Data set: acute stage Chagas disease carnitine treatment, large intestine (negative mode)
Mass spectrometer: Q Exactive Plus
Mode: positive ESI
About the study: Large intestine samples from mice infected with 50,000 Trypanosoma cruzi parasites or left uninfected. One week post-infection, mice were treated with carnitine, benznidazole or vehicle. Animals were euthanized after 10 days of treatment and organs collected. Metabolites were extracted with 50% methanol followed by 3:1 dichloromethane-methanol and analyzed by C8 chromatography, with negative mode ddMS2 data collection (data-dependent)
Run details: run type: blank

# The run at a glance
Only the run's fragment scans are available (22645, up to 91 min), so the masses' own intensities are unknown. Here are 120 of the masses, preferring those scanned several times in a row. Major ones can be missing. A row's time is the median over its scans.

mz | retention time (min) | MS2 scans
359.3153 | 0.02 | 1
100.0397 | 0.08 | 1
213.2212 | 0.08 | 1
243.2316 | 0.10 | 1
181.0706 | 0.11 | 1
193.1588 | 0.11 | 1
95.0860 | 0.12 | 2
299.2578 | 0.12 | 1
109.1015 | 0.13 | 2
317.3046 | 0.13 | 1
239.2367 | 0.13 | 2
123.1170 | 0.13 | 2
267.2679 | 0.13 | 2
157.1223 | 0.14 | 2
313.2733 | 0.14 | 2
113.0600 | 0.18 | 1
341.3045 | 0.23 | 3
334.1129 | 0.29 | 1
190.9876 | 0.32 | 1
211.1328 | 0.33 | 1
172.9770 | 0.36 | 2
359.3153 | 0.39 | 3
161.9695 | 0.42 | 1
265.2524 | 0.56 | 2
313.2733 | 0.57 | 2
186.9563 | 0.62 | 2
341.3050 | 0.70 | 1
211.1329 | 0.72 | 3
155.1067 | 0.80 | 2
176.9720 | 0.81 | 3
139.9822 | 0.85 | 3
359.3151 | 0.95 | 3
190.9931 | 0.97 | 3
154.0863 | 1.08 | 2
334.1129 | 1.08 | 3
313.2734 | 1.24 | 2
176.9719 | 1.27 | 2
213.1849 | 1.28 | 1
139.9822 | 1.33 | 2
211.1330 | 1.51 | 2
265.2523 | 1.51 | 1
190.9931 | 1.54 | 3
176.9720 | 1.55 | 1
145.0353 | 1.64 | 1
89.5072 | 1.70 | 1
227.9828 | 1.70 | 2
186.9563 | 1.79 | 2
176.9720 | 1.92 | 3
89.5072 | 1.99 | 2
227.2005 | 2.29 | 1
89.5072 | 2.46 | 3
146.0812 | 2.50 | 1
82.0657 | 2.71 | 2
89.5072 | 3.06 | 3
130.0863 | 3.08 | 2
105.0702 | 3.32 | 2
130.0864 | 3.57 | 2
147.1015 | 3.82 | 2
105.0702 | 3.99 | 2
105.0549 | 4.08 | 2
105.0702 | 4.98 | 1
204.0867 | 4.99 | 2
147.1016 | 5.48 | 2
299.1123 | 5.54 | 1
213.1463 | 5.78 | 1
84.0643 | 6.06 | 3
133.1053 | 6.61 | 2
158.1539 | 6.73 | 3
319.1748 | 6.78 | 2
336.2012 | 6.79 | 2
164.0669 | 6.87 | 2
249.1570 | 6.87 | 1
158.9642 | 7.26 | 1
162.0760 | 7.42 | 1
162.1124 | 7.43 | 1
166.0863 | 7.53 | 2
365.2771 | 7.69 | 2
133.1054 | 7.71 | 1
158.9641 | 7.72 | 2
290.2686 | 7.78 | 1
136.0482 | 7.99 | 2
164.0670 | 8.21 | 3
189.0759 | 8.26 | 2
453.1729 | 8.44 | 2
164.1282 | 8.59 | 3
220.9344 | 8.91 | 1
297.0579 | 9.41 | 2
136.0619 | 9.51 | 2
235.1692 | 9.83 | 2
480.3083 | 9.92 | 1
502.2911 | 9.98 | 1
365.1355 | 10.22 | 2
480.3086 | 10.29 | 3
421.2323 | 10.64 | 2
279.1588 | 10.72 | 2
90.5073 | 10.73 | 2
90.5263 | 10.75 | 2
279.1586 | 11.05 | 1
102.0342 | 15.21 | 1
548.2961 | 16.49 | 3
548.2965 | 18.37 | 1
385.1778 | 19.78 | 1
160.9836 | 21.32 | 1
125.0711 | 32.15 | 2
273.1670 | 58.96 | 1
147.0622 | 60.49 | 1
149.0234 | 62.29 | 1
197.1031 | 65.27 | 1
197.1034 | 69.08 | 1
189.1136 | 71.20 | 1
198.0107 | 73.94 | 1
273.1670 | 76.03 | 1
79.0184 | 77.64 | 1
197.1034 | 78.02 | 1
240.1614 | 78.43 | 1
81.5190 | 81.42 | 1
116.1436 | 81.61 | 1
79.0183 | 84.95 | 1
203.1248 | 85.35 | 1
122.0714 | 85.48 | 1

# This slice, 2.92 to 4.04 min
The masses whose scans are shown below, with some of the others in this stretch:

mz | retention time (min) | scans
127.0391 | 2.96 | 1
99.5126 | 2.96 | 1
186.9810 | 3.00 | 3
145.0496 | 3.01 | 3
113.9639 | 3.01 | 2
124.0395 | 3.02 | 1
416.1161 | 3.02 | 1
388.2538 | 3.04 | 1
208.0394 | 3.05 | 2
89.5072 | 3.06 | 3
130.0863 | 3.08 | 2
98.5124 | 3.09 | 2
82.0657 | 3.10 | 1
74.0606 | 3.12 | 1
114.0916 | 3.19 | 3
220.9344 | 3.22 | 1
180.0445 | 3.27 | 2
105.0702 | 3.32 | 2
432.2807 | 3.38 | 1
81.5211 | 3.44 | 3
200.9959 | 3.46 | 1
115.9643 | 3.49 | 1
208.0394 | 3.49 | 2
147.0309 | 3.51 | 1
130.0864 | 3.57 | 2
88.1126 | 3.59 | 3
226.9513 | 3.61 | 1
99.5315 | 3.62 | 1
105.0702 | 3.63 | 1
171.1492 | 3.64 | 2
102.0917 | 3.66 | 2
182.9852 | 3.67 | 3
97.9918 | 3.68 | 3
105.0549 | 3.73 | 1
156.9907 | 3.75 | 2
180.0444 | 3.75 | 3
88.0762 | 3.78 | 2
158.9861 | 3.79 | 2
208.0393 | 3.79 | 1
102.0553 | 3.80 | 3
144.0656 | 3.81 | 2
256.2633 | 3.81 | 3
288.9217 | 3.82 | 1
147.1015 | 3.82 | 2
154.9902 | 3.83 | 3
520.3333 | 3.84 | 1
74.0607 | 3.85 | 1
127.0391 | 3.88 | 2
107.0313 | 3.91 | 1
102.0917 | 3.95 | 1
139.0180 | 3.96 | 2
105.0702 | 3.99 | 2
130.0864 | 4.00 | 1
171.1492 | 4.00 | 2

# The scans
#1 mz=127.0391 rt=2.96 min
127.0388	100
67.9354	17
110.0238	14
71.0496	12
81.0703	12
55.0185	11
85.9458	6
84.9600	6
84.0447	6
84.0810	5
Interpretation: Unassigned.

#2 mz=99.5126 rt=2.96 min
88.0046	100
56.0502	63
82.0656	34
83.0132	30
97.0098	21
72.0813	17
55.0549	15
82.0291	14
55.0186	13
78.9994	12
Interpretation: No annotation.

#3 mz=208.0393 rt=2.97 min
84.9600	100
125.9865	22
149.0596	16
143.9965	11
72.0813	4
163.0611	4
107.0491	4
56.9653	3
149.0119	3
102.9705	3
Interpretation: Reads as inorganic or metal-containing ion.

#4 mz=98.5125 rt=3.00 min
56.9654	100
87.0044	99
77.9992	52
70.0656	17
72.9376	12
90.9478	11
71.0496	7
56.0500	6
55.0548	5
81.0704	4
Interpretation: Unassigned.

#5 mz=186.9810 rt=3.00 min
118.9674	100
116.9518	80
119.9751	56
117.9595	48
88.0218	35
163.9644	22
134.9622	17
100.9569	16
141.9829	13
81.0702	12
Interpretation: Reads as inorganic or metal-containing ion.

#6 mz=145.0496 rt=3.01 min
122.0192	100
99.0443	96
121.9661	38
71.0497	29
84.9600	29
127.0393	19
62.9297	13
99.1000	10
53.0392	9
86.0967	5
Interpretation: Ion formula C6H9O4+; adduct and structure open. Much of the strong signal is not assigned to this ion.

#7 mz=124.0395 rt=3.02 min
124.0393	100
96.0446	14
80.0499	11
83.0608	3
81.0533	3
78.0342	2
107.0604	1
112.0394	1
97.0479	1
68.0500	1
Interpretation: [M+H]+ of C6H5NO2; a weak lead is nicotinic acid, O=C(O)c1cccnc1 or something close to it. Likely class: Pyridines and derivatives.
Annotated peaks:
68.0500 C4H6N+ (loss of C2O2)
78.0342 C5H4N+ (loss of CH2O2)
80.0499 C5H6N+ (loss of CO2)
96.0446 C5H6NO+ (loss of CO)
124.0393 precursor
Ranked candidates for C6H5NO2 [M+H]+:
0.44 nicotinic acid, O=C(O)c1cccnc1
0.56 not listed

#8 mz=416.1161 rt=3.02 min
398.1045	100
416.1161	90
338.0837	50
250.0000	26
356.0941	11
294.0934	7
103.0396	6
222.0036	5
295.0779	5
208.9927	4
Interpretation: Likely formula C15H23NO11 ([M+Na]+, ion C15H23NNaO11+).

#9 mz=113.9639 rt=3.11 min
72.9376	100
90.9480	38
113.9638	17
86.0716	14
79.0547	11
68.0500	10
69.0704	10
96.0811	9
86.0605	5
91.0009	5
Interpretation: Likely iron adduct ion: FeC2H4NO+.

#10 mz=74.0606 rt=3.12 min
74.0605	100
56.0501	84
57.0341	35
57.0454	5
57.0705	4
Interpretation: Tentative composition C3H8NO+.
Annotated peaks:
56.0501 C3H6N+ (loss of H2O)
57.0341 C3H5O+ (loss of NH3)
74.0605 precursor
Ranked candidates for C3H7NO [M+H]+:
0.15 2-aminoprop-2-en-1-ol, C=C(N)CO
0.11 N-Methylacetamide, CNC(C)=O
0.09 Propanamide, CCC(N)=O
0.08 3-aminoprop-2-en-1-ol, NC=CCO
0.07 Aminoacetone, CC(=O)CN
0.50 not listed

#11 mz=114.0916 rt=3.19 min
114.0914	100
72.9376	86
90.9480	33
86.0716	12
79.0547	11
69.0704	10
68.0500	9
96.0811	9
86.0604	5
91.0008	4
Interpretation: Likely formula C6H11NO ([M+H]+, ion C6H12NO+).

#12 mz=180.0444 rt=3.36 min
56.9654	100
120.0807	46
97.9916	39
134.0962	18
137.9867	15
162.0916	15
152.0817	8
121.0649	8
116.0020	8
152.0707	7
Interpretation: Likely calcium adduct ion: CaC6H10N3O+.

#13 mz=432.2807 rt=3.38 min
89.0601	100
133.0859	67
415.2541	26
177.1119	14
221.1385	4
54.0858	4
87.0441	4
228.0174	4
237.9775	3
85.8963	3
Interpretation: Likely Nonaethylene glycol, OCCOCCOCCOCCOCCOCCOCCOCCOCCO (C18H38O10, [M+NH4]+).
Annotated peaks:
89.0601 C4H9O2+ (piece *CCOCCO)
133.0859 C6H13O3+ (piece *CCOCCOCCO)
177.1119 C8H17O4+ (piece *CCOCCOCCOCCO)
221.1385 C10H21O5+ (piece *CCOCCOCCOCCOCCO)
415.2541 C18H39O10+ (loss of NH3)
Ranked candidates for C18H38O10 [M+NH4]+:
0.88 Nonaethylene glycol, OCCOCCOCCOCCOCCOCCOCCOCCOCCO
0.12 not listed

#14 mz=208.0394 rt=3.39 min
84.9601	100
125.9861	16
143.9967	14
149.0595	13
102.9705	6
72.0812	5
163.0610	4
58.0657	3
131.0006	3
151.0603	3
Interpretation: Reads as inorganic or metal-containing ion.

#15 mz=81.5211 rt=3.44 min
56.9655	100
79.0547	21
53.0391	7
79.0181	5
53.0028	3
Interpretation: No confident match or formula.

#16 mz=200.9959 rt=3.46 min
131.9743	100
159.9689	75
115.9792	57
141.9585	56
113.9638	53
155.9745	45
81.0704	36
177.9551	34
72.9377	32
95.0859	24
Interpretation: Reads as inorganic or metal-containing ion.

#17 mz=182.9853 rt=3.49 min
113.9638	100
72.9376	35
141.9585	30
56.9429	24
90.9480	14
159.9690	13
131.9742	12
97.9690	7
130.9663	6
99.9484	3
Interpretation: Reads as inorganic or metal-containing ion.

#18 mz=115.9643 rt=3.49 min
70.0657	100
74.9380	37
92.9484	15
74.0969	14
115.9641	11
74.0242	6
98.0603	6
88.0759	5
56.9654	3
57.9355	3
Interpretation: Unknown.

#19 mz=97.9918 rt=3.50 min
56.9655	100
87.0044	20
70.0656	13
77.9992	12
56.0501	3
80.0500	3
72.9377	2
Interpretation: Reads as inorganic or metal-containing ion. This scan alone may not settle the call.

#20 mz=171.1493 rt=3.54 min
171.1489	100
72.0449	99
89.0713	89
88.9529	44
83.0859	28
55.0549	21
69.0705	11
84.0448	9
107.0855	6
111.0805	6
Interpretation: Likely formula C9H18N2O ([M+H]+, ion C9H19N2O+).
Annotated peaks:
55.0549 C4H7+ (loss of C5H12N2O)
69.0705 C5H9+ (loss of C4H10N2O)
72.0449 C3H6NO+ (loss of C6H13N)
83.0859 C6H11+ (loss of C3H8N2O)
84.0448 C4H6NO+ (loss of C5H13N)
89.0713 C3H9N2O+ (loss of C6H10)
107.0855 C8H11+
111.0805 C7H11O+ (loss of C2H8N2)
171.1489 precursor
Ranked candidates for C9H18N2O [M+H]+:
0.35 3-Cyclohexyl-1,1-dimethylurea, CN(C)C(=O)NC1CCCCC1
0.65 not listed

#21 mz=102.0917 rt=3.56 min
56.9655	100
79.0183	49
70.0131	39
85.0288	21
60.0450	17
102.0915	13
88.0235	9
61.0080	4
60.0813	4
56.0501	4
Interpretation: Precursor loses C3H6 to 60.0450.

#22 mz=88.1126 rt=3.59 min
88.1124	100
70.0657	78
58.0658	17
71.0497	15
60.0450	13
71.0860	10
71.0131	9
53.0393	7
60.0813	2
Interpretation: Likely formula C5H13N ([M+H]+, ion C5H14N+).

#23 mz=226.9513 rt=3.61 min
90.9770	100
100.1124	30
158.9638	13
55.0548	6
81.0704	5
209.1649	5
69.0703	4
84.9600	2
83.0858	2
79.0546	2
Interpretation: Reads as salt cluster ion.

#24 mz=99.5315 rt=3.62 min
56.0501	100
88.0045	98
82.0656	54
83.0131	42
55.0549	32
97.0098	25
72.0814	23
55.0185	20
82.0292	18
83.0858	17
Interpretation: Not annotated.

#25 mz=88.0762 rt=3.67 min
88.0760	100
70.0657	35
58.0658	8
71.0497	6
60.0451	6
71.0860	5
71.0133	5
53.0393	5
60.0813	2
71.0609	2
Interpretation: Likely formula C4H9NO ([M+H]+, ion C4H10NO+).
Annotated peaks:
53.0393 C4H5+ (loss of H2O + NH3)
58.0658 C3H8N+ (loss of CH2O)
60.0451 C2H6NO+ (loss of C2H4)
60.0813 C3H10N+ (loss of CO)
70.0657 C4H8N+ (loss of H2O)
71.0497 C4H7O+ (loss of NH3)
88.0760 precursor
Ranked candidates for C4H9NO [M+H]+:
0.07 2-methylazetidin-2-ol, CC1(O)CCN1
0.05 3-aminobut-3-en-2-ol, C=C(N)C(C)O
0.03 1-imino-2-methylpropan-2-ol, CC(C)(O)C=N
0.85 not listed

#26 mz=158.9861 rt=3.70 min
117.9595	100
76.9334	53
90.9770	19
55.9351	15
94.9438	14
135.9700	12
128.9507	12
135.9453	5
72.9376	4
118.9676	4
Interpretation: Reads as inorganic or metal-containing ion.

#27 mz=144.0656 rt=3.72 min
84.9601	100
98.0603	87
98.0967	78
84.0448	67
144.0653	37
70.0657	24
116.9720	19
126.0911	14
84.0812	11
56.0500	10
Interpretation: Ion formula C6H10NO3+; adduct and structure open.

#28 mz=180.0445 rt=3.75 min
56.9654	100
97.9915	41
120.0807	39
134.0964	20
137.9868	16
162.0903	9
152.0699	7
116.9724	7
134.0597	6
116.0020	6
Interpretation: Likely calcium adduct ion: CaC6H10N3O+.

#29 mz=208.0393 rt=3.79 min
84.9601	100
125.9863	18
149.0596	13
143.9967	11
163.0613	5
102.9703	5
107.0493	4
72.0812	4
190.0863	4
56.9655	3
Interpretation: Reads as inorganic or metal-containing ion.

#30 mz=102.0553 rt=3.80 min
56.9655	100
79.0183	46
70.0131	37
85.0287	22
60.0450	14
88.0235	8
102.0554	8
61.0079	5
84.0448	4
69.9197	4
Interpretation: Tentative composition C4H8NO2+. Much of the strong signal is not assigned to this ion.

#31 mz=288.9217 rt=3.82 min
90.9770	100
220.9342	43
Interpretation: Reads as inorganic or metal-containing ion.

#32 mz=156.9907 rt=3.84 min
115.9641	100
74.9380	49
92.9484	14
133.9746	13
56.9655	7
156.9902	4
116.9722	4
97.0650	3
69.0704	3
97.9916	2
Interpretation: Reads as inorganic or metal-containing ion.

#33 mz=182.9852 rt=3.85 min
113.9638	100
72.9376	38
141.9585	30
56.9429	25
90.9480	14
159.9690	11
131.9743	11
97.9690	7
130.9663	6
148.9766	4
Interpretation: Reads as inorganic or metal-containing ion.

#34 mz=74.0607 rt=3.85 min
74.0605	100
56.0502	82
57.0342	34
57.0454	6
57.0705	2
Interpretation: Tentative composition C3H8NO+.
Annotated peaks:
56.0502 C3H6N+ (loss of H2O)
57.0342 C3H5O+ (loss of NH3)
74.0605 precursor
Ranked candidates for C3H7NO [M+H]+:
0.15 2-aminoprop-2-en-1-ol, C=C(N)CO
0.11 N-Methylacetamide, CNC(C)=O
0.09 Propanamide, CCC(N)=O
0.08 3-aminoprop-2-en-1-ol, NC=CCO
0.07 Aminoacetone, CC(=O)CN
0.50 not listed

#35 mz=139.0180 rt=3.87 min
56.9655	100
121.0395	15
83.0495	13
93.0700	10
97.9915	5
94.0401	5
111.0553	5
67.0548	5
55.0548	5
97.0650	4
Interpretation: Unassigned.

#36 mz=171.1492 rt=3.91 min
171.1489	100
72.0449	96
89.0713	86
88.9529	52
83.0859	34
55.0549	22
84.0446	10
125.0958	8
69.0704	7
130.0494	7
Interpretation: Likely formula C9H18N2O ([M+H]+, ion C9H19N2O+).
Annotated peaks:
55.0549 C4H7+ (loss of C5H12N2O)
69.0704 C5H9+ (loss of C4H10N2O)
72.0449 C3H6NO+ (loss of C6H13N)
83.0859 C6H11+ (loss of C3H8N2O)
84.0446 C4H6NO+ (loss of C5H13N)
89.0713 C3H9N2O+ (loss of C6H10)
125.0958 C8H13O+ (loss of CH6N2)
171.1489 precursor
Ranked candidates for C9H18N2O [M+H]+:
0.35 3-Cyclohexyl-1,1-dimethylurea, CN(C)C(=O)NC1CCCCC1
0.65 not listed

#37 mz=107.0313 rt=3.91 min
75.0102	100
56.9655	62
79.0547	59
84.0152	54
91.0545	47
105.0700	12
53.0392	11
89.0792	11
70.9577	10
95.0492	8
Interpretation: No annotation.

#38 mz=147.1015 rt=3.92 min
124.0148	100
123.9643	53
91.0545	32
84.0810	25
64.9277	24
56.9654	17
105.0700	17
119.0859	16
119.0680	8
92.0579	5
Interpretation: By mass alone: 84.0810 C5H10N+.

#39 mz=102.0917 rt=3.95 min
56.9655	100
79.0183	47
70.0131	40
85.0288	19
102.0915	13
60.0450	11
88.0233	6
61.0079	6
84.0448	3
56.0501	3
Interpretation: Precursor loses C3H6 to 60.0450.

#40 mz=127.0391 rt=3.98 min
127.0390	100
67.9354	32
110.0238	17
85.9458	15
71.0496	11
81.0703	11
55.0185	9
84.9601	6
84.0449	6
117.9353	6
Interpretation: No confident match or formula.

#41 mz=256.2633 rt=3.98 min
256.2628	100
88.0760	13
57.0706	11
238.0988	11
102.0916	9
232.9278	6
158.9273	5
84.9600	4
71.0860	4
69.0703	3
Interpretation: [M+H]+ of C16H33NO; a weak lead is Palmitamide, CCCCCCCCCCCCCCCC(N)=O or something close to it.
Annotated peaks:
57.0706 C4H9+ (loss of C12H25NO)
69.0703 C5H9+ (loss of C11H25NO)
71.0860 C5H11+ (loss of C11H23NO)
88.0760 C4H10NO+ (loss of C12H24)
102.0916 C5H12NO+ (loss of C11H22)
256.2628 precursor
Ranked candidates for C16H33NO [M+H]+:
0.27 Palmitamide, CCCCCCCCCCCCCCCC(N)=O
0.73 not listed

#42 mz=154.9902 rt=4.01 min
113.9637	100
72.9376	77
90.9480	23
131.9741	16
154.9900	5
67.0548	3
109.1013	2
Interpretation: Reads as inorganic or metal-containing ion.

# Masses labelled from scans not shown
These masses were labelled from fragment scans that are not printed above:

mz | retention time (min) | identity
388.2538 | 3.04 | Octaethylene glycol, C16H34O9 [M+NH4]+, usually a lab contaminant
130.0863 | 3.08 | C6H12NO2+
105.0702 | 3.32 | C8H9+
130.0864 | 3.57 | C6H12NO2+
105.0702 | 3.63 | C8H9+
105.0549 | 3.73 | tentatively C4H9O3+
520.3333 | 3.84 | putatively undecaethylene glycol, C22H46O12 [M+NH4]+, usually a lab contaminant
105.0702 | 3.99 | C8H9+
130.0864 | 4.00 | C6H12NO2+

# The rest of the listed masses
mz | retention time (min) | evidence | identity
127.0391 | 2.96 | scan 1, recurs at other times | no label (perhaps background, or a peak's tail)
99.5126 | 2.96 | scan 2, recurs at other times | no label (perhaps background, or a peak's tail)
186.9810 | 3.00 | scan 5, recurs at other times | probably an inorganic or metal-containing ion (perhaps background, or a peak's tail)
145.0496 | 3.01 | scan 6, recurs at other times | probably C6H9O4+ (the spectrum may be mixed) (perhaps background, or a peak's tail)
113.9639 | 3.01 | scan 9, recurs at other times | probably an iron adduct ion (perhaps background, or a peak's tail)
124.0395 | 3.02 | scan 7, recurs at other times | tentatively nicotinic acid or an isomer, C6H5NO2 [M+H]+ (perhaps background, or a peak's tail)
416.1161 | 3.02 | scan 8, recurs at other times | probably C15H23NO11 [M+Na]+ (perhaps background, or a peak's tail)
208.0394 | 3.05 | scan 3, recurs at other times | probably an inorganic or metal-containing ion (perhaps background, or a peak's tail)
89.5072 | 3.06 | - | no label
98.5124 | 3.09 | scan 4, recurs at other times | no label (perhaps background, or a peak's tail)
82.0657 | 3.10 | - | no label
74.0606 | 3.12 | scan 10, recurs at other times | tentatively C3H8NO+ (perhaps background, or a peak's tail)
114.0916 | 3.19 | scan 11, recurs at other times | probably C6H11NO [M+H]+ (perhaps background, or a peak's tail)
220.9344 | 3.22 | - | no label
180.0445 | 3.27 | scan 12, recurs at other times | probably a calcium adduct ion (perhaps background, or a peak's tail)
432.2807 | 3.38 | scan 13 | likely Nonaethylene glycol, C18H38O10 [M+NH4]+, usually a lab contaminant
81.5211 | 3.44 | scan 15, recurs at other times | no label (perhaps background, or a peak's tail)
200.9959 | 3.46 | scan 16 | probably an inorganic or metal-containing ion
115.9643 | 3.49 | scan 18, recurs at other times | no label (perhaps background, or a peak's tail)
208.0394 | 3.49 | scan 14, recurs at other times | probably an inorganic or metal-containing ion (perhaps background, or a peak's tail)
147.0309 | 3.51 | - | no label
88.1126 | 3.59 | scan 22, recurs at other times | probably C5H13N [M+H]+ (perhaps background, or a peak's tail)
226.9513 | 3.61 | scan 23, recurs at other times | probably a salt cluster ion (perhaps background, or a peak's tail)
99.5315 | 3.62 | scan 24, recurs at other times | no label (perhaps background, or a peak's tail)
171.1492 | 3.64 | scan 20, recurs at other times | probably C9H18N2O [M+H]+ (perhaps background, or a peak's tail)
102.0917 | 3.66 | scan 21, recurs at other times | no label (perhaps background, or a peak's tail)
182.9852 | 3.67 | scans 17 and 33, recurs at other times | probably an inorganic or metal-containing ion (perhaps background, or a peak's tail)
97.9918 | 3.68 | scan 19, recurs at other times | probably an inorganic or metal-containing ion (perhaps background, or a peak's tail)
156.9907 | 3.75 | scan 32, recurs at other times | probably an inorganic or metal-containing ion (perhaps background, or a peak's tail)
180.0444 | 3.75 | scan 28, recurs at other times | probably a calcium adduct ion (perhaps background, or a peak's tail)
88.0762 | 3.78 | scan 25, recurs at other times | probably C4H9NO [M+H]+ (perhaps background, or a peak's tail)
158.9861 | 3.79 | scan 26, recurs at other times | probably an inorganic or metal-containing ion (perhaps background, or a peak's tail)
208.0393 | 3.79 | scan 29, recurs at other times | probably an inorganic or metal-containing ion (perhaps background, or a peak's tail)
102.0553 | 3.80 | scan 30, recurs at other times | tentatively C4H8NO2+ (the spectrum may be mixed) (perhaps background, or a peak's tail)
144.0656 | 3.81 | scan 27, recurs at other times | probably C6H10NO3+ (perhaps background, or a peak's tail)
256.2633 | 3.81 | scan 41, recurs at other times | tentatively Palmitamide or an isomer, C16H33NO [M+H]+, usually a lab contaminant (perhaps background, or a peak's tail)
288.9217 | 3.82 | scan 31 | probably an inorganic or metal-containing ion
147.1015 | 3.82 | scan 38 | no label
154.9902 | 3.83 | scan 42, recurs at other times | probably an inorganic or metal-containing ion (perhaps background, or a peak's tail)
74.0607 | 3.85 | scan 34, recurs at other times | tentatively C3H8NO+ (perhaps background, or a peak's tail)
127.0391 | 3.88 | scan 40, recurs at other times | no label (perhaps background, or a peak's tail)
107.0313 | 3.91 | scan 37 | no label
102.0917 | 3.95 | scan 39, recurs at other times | no label (perhaps background, or a peak's tail)
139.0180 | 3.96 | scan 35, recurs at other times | no label (perhaps background, or a peak's tail)
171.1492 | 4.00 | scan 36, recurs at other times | probably C9H18N2O [M+H]+ (perhaps background, or a peak's tail)